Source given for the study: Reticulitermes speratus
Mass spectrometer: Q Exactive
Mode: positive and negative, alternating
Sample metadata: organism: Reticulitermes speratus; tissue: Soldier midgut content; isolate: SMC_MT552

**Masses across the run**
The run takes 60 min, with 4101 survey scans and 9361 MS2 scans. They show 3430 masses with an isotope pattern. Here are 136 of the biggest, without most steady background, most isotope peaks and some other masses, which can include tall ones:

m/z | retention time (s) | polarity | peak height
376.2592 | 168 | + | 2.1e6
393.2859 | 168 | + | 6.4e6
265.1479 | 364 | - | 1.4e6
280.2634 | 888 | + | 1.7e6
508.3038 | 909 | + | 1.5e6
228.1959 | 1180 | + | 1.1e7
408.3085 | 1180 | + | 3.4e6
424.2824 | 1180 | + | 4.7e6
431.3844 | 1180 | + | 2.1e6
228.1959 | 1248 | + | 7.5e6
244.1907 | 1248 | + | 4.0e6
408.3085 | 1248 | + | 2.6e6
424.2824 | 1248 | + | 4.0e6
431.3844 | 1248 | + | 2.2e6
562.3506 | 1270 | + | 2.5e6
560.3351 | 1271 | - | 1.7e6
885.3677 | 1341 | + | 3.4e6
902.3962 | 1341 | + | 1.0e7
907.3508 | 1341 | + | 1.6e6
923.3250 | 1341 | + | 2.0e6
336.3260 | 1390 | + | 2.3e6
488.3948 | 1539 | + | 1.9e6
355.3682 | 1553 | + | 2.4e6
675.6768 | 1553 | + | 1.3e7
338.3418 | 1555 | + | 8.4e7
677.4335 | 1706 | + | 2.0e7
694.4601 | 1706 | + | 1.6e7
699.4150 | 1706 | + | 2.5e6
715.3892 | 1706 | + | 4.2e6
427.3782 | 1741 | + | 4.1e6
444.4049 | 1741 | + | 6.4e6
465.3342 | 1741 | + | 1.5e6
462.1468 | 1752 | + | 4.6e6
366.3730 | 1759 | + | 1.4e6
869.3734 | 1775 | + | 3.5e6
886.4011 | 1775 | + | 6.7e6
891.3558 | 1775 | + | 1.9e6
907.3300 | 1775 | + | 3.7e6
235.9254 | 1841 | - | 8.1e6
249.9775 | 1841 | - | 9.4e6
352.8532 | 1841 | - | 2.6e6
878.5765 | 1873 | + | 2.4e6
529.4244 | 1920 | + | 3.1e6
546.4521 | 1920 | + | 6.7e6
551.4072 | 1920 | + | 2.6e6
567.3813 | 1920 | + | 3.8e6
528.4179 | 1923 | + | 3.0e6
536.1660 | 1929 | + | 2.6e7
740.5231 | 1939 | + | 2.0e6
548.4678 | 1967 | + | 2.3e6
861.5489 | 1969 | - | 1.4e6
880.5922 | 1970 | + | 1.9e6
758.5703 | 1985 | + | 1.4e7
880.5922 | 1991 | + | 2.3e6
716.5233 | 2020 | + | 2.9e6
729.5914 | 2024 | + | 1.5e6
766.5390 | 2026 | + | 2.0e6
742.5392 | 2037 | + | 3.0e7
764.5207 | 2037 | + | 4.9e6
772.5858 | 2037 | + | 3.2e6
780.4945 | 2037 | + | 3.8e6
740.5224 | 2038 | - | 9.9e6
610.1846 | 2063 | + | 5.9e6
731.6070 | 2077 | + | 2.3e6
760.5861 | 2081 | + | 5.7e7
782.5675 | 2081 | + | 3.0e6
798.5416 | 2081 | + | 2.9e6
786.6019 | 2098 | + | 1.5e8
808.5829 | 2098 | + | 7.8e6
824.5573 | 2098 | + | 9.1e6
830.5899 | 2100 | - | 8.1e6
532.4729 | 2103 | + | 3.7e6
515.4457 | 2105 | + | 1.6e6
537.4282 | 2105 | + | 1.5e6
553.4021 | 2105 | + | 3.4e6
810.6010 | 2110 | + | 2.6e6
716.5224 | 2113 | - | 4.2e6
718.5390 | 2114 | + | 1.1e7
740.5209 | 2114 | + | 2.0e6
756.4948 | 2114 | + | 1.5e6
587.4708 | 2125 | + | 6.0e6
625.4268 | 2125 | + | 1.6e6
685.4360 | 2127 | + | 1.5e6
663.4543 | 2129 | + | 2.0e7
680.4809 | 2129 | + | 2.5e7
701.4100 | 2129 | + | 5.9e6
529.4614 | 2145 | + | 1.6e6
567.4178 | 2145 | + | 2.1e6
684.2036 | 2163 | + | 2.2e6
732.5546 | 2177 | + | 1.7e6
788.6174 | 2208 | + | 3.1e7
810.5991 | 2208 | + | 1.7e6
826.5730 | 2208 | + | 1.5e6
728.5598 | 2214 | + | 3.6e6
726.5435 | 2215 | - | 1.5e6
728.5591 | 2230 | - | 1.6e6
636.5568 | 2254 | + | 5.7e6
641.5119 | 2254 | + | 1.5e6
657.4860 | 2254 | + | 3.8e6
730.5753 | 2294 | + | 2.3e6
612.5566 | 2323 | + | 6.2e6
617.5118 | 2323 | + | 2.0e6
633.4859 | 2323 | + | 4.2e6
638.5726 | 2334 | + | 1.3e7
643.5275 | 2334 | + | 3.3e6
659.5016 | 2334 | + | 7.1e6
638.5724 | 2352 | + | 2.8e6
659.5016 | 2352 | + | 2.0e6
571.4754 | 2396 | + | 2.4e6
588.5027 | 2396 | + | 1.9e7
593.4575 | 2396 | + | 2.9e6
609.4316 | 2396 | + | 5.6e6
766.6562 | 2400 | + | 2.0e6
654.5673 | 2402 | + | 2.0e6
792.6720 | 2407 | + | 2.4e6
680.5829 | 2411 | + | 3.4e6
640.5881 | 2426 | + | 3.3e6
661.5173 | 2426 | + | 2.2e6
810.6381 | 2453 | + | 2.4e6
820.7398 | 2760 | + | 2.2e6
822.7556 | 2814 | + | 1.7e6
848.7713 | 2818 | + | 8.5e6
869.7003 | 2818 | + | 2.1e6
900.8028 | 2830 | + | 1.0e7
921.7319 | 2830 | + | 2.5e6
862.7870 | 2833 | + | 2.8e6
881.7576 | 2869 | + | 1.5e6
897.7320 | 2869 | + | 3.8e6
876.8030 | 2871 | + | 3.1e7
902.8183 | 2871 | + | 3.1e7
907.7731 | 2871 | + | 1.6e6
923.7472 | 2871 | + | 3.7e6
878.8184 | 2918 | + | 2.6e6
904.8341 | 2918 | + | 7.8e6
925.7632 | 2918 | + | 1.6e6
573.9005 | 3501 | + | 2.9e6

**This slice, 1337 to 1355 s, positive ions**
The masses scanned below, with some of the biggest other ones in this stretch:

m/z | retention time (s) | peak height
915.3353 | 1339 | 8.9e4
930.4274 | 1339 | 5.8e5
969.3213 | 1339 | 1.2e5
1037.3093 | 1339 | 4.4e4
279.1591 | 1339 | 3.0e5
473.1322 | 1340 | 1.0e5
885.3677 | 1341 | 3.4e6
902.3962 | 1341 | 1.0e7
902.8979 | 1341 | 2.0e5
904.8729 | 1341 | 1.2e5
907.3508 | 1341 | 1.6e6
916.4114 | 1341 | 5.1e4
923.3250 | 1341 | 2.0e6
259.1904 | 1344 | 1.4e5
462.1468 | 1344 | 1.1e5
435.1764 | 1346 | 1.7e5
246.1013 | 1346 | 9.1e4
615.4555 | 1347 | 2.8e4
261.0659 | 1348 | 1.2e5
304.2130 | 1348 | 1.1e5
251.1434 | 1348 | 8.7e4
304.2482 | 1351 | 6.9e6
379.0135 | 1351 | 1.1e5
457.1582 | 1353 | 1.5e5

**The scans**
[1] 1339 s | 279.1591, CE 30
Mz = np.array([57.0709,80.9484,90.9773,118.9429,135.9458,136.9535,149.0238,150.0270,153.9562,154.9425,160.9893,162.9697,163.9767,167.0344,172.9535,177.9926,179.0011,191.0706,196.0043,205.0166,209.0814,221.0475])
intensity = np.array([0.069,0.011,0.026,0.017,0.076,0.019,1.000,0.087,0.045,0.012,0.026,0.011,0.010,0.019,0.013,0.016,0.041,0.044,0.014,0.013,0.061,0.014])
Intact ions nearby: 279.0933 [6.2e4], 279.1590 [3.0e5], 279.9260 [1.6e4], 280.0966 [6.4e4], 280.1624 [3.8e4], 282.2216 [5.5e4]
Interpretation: C16H23O4+; most likely C16H22O4 as [M+H]+. No structure assigned. Class: Benzene and substituted derivatives. This scan alone may not settle the call.
Peaks:
- 57.0709 C4H9+
- 149.0238 C8H5O3+
- 191.0706 C11H11O3+ loss of C5H12O
- 209.0814 C11H13O4+ loss of C5H10

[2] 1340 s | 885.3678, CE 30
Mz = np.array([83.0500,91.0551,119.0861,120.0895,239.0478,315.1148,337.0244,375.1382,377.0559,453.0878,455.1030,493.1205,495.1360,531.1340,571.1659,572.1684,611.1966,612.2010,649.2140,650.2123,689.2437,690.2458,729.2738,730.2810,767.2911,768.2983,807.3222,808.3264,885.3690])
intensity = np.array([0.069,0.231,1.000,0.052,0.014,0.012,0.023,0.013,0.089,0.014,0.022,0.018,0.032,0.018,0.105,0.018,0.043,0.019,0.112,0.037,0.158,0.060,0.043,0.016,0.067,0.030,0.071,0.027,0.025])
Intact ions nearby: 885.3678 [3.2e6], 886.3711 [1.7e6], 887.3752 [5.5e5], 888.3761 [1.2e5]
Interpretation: [M+H]+ of C53H58O8P2; best candidate, uncertain: CC(C)(c1ccccc1)c1ccc(OP2(=O)OCC3(CO2)COP(=O)(Oc2ccc(C(C)(C)c4ccccc4)cc2C(C)(C)c2ccccc2)OC3)c(C(C)(C)c2ccccc2)c1.
Peaks:
- 83.0500 C5H7O+
- 91.0551 C7H7+
- 119.0861 C9H11+
- 377.0559 C14H19O8P2+
- 571.1659 C29H33O8P2+
- 611.1966 C32H37O8P2+
- 689.2437 C38H43O8P2+
- 767.2911 C44H49O8P2+
- 807.3222 C47H53O8P2+ loss of C6H6
- 885.3690 C53H59O8P2+ (precursor)
Chance of each structure for C53H58O8P2 [M+H]+:
- CC(C)(c1ccccc1)c1ccc(OP2(=O)OCC3(CO2)COP(=O)(Oc2ccc(C(C)(C)c4ccccc4)cc2C(C)(C)c2ccccc2)OC3)c(C(C)(C)c2ccccc2)c1, p=0.56
- other, p=0.44

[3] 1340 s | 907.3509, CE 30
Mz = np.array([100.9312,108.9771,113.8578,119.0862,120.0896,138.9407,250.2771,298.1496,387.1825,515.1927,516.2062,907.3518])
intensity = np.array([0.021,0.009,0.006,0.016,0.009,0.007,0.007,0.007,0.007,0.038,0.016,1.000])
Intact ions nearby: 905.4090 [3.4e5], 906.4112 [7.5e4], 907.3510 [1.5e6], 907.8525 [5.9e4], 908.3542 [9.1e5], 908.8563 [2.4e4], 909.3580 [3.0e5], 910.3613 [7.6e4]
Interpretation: Comes out with scan 2, and the two masses fit one molecule, C53H58O8P2, as [M+H]+ there and [M+Na]+ here. [M+Na]+ of C53H58O8P2; best candidate, uncertain: CC(C)(c1ccccc1)c1ccc(OP2(=O)OCC3(CO2)COP(=O)(Oc2ccc(C(C)(C)c4ccccc4)cc2C(C)(C)c2ccccc2)OC3)c(C(C)(C)c2ccccc2)c1. Another ion of the same compound would help confirm this.
Peaks:
- 119.0862 C9H11+
- 907.3518 C53H58NaO8P2+ (precursor)

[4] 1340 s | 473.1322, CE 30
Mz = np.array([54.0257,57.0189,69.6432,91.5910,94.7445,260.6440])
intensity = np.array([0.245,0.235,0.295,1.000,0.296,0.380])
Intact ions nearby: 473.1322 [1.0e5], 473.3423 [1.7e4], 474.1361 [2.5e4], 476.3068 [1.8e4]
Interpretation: Composition C21H26KN2O8+; not identified further. Another ion of the same compound would help confirm this. Some main peaks are unassigned, so the spectrum may be mixed.

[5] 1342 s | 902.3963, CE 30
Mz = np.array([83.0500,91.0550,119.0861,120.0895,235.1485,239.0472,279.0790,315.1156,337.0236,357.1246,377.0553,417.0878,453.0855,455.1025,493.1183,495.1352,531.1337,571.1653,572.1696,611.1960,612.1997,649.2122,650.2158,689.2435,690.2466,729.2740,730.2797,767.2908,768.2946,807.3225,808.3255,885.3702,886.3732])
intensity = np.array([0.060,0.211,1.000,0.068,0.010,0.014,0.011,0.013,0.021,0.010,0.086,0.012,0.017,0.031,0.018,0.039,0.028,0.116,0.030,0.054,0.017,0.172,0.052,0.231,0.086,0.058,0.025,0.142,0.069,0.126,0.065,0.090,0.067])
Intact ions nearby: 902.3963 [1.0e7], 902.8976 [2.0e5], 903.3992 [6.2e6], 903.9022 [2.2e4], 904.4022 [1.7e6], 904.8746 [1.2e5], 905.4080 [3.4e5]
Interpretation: Elutes with scan 2, and the two masses fit one molecule, C53H58O8P2, as [M+H]+ there and [M+NH4]+ here. The ion is then C53H62NO8P2+.
Peaks:
- 83.0500 C5H7O+
- 91.0550 C7H7+
- 119.0861 C9H11+
- 377.0553 C14H19O8P2+
- 571.1653 C29H33O8P2+
- 649.2122 C35H39O8P2+
- 689.2435 C38H43O8P2+
- 767.2908 C44H49O8P2+
- 807.3225 C47H53O8P2+ loss of C6H9N
- 885.3702 C53H59O8P2+ loss of NH3

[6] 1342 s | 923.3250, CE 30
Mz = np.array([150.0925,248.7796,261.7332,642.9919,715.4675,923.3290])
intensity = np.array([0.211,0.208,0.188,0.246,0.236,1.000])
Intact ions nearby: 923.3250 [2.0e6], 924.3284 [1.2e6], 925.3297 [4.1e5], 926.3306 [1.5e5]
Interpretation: Appears at about the same time as scan 2, and the two masses fit one molecule, C53H58O8P2, as [M+H]+ there and [M+K]+ here. So this ion is probably C53H58KO8P2+.

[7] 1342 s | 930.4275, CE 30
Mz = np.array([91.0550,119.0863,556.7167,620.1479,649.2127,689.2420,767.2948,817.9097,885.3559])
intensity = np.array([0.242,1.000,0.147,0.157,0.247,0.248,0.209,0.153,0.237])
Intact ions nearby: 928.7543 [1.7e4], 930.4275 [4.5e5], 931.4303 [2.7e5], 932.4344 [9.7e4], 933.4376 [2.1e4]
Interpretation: Not annotated.

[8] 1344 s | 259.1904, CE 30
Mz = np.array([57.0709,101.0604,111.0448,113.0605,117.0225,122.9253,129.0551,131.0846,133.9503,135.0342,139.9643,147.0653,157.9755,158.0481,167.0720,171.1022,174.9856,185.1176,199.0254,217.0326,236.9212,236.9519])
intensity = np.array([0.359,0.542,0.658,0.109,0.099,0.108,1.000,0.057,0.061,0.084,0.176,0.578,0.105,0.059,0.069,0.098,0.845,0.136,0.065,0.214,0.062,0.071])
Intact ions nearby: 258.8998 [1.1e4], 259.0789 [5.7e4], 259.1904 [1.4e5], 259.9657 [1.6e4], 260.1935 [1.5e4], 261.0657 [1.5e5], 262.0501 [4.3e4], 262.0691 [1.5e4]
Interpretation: [M+H]+ of C14H26O4; best candidate, uncertain: dibutyladipate, CCCCOC(=O)CCCCC(=O)OCCCC. Class: Fatty Acyls.
Peaks:
- 57.0709 C4H9+
- 101.0604 C5H9O2+
- 111.0448 C6H7O2+
- 113.0605 C6H9O2+
- 129.0551 C6H9O3+
- 147.0653 C6H11O4+
- 171.1022 C9H15O3+ loss of C5H12O
- 185.1176 C10H17O3+ loss of C4H10O
Chance of each structure for C14H26O4 [M+H]+:
- dibutyladipate, CCCCOC(=O)CCCCC(=O)OCCCC, p=0.55
- Diisobutyl adipate, CC(C)COC(=O)CCCCC(=O)OCC(C)C, p=0.19
- other, p=0.26

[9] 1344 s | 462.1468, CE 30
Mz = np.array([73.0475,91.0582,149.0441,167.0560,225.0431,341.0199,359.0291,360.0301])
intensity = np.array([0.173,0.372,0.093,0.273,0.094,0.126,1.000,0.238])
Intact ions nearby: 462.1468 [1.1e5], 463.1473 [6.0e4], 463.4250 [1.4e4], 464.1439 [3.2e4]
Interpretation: Likely siloxane background ion.

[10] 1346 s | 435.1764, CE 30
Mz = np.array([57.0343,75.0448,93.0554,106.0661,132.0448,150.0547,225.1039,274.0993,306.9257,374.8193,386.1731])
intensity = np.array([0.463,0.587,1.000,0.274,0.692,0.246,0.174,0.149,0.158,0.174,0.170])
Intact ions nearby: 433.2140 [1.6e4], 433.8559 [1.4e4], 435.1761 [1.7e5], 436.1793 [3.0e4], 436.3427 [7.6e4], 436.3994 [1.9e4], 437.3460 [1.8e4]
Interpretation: Best ion formula, uncertain: C21H27N2O8+.
Peaks:
- 57.0343 C3H5O+
- 75.0448 C3H7O2+
- 93.0554 C3H9O3+
- 106.0661 C7H8N+
- 132.0448 C8H6NO+
- 150.0547 C8H8NO2+
- 225.1039 C14H13N2O+
- 274.0993 C19H14O2+•
Chance of each structure for C21H26N2O8 [M+H]+:
- O=C(Nc1ccc(Cc2ccc(NC(=O)OCC(O)CO)cc2)cc1)OCC(O)CO (in silico), p=0.18
- other, p=0.82

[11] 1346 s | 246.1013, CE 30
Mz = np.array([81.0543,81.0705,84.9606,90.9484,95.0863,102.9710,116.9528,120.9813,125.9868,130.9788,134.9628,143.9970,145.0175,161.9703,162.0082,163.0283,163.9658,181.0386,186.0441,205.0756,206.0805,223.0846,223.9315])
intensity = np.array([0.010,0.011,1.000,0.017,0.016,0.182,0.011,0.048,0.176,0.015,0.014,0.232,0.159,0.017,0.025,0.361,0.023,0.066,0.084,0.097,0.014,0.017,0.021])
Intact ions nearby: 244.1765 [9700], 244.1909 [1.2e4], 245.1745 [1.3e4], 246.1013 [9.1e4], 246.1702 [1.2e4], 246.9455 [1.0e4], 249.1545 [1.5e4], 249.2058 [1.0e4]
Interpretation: Likely calcium adduct ion: CaC9H20NO4+.

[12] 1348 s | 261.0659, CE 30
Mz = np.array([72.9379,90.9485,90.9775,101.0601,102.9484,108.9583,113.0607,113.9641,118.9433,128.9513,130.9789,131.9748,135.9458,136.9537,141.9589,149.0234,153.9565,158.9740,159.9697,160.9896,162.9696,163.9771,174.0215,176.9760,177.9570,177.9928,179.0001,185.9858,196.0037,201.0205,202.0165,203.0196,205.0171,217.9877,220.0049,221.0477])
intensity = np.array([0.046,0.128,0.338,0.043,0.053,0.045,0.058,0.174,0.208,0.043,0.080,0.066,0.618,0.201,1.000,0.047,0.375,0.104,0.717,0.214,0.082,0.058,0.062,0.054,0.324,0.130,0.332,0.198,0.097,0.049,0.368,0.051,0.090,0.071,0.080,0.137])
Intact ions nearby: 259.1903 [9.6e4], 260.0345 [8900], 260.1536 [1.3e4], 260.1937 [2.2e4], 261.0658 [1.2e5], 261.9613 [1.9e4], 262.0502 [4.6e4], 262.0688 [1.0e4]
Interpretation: Likely iron adduct ion: FeC9H19NO4+.

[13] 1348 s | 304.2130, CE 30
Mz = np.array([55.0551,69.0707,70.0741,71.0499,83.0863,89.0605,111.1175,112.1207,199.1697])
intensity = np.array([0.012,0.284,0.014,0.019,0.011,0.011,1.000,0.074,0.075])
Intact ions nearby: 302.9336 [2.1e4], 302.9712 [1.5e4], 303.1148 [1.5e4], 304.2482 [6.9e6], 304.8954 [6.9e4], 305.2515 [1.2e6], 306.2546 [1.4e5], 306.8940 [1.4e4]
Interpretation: Not annotated. The spectrum may be mixed.

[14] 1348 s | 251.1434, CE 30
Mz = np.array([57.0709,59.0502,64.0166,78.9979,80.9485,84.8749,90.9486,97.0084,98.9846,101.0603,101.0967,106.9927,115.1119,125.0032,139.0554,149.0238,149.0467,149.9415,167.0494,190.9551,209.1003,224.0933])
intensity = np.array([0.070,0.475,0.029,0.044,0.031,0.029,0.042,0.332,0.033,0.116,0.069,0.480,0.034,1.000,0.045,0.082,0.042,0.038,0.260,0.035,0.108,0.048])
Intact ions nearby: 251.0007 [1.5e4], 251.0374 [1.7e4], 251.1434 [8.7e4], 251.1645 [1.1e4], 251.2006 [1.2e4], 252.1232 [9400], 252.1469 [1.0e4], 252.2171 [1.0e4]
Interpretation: Unassigned.

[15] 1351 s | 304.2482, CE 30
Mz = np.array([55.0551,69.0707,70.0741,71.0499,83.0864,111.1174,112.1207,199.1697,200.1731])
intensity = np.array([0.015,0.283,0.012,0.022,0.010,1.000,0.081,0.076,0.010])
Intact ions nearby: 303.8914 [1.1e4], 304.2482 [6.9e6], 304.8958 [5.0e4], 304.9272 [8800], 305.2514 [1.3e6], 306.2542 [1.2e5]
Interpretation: [M+NH4]+ of C16H30O4, probably 2,2,4-Trimethyl-1,3-pentadienol diisobutyrate, CC(C)C(=O)OCC(C)(C)C(OC(=O)C(C)C)C(C)C.
Peaks:
- 69.0707 C5H9+
- 111.1174 C8H15+
- 199.1697 C12H23O2+
Chance of each structure for C16H30O4 [M+NH4]+:
- 2,2,4-Trimethyl-1,3-pentadienol diisobutyrate, CC(C)C(=O)OCC(C)(C)C(OC(=O)C(C)C)C(C)C, p=0.87
- (3-butanoyloxy-2,2,4-trimethylpentyl) butanoate, CCCC(=O)OCC(C)(C)C(OC(=O)CCC)C(C)C, p=0.04
- other, p=0.09

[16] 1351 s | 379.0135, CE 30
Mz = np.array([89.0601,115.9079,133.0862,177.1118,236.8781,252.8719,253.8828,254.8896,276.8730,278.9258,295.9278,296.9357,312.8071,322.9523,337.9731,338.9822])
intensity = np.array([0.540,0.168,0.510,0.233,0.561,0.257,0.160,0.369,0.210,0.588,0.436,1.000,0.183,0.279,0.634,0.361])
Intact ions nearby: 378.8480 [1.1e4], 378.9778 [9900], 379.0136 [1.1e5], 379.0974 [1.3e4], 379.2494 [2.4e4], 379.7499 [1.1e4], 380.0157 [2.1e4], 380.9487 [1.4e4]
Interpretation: Likely inorganic or metal-containing ion.

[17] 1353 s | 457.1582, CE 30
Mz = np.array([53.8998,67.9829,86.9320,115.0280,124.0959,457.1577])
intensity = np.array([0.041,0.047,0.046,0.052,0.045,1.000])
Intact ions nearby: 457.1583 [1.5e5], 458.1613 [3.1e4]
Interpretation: Composition C21H26N2NaO8+; not identified further. Another ion of the same compound would help confirm this.

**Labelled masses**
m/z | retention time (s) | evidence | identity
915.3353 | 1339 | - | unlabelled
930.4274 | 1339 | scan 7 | unlabelled
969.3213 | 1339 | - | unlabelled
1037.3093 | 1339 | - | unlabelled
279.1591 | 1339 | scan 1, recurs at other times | probably C16H22O4 [M+H]+ (perhaps background, or a peak's tail)
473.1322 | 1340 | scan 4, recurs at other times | probably C21H26KN2O8+ (the spectrum may be mixed) (perhaps background, or a peak's tail)
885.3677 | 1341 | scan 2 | tentatively CC(C)(c1ccccc1)c1ccc(OP2(=O)OCC3(CO2)COP(=O)(Oc2ccc(C(C)(C)c4ccccc4)cc2C(C)(C)c2ccccc2)OC3)c(C(C)(C)c2ccccc2)c1, C53H58O8P2 [M+H]+, usually a lab contaminant
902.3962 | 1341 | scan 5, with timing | probably [M+NH4]+ of the molecule that gives 885.3677 (C53H58O8P2), usually a lab contaminant
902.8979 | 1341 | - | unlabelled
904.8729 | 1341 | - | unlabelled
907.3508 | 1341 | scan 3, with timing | probably [M+Na]+ of the molecule that gives 885.3677 (C53H58O8P2), usually a lab contaminant
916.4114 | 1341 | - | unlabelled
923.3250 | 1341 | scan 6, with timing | probably [M+K]+ of the molecule that gives 885.3677 (C53H58O8P2), usually a lab contaminant
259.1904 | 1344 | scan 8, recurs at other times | tentatively dibutyladipate, C14H26O4 [M+H]+, usually a lab contaminant (perhaps background, or a peak's tail)
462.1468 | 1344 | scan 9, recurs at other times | probably a siloxane background ion (perhaps background, or a peak's tail)
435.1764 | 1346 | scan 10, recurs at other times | tentatively C21H27N2O8+ (perhaps background, or a peak's tail)
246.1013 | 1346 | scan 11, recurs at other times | probably a calcium adduct ion (perhaps background, or a peak's tail)
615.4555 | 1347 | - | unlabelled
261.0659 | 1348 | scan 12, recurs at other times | probably an iron adduct ion (perhaps background, or a peak's tail)
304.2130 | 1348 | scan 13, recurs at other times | unlabelled (perhaps background, or a peak's tail)
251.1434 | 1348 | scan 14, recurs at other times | unlabelled (perhaps background, or a peak's tail)
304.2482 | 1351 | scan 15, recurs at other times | likely 2,2,4-Trimethyl-1,3-pentadienol diisobutyrate, C16H30O4 [M+NH4]+, usually a lab contaminant (perhaps background, or a peak's tail)
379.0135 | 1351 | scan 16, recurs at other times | probably an inorganic or metal-containing ion (perhaps background, or a peak's tail)
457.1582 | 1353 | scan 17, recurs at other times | probably C21H26N2NaO8+ (perhaps background, or a peak's tail)

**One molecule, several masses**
- At 1341 s, 4 masses probably come from one molecule, tentatively CC(C)(c1ccccc1)c1ccc(OP2(=O)OCC3(CO2)COP(=O)(Oc2ccc(C(C)(C)c4ccccc4)cc2C(C)(C)c2ccccc2)OC3)c(C(C)(C)c2ccccc2)c1 (C53H58O8P2), usually a lab contaminant: 885.3677 [M+H]+, 907.3508 [M+Na]+, 902.3962 [M+NH4]+ and 923.3250 [M+K]+.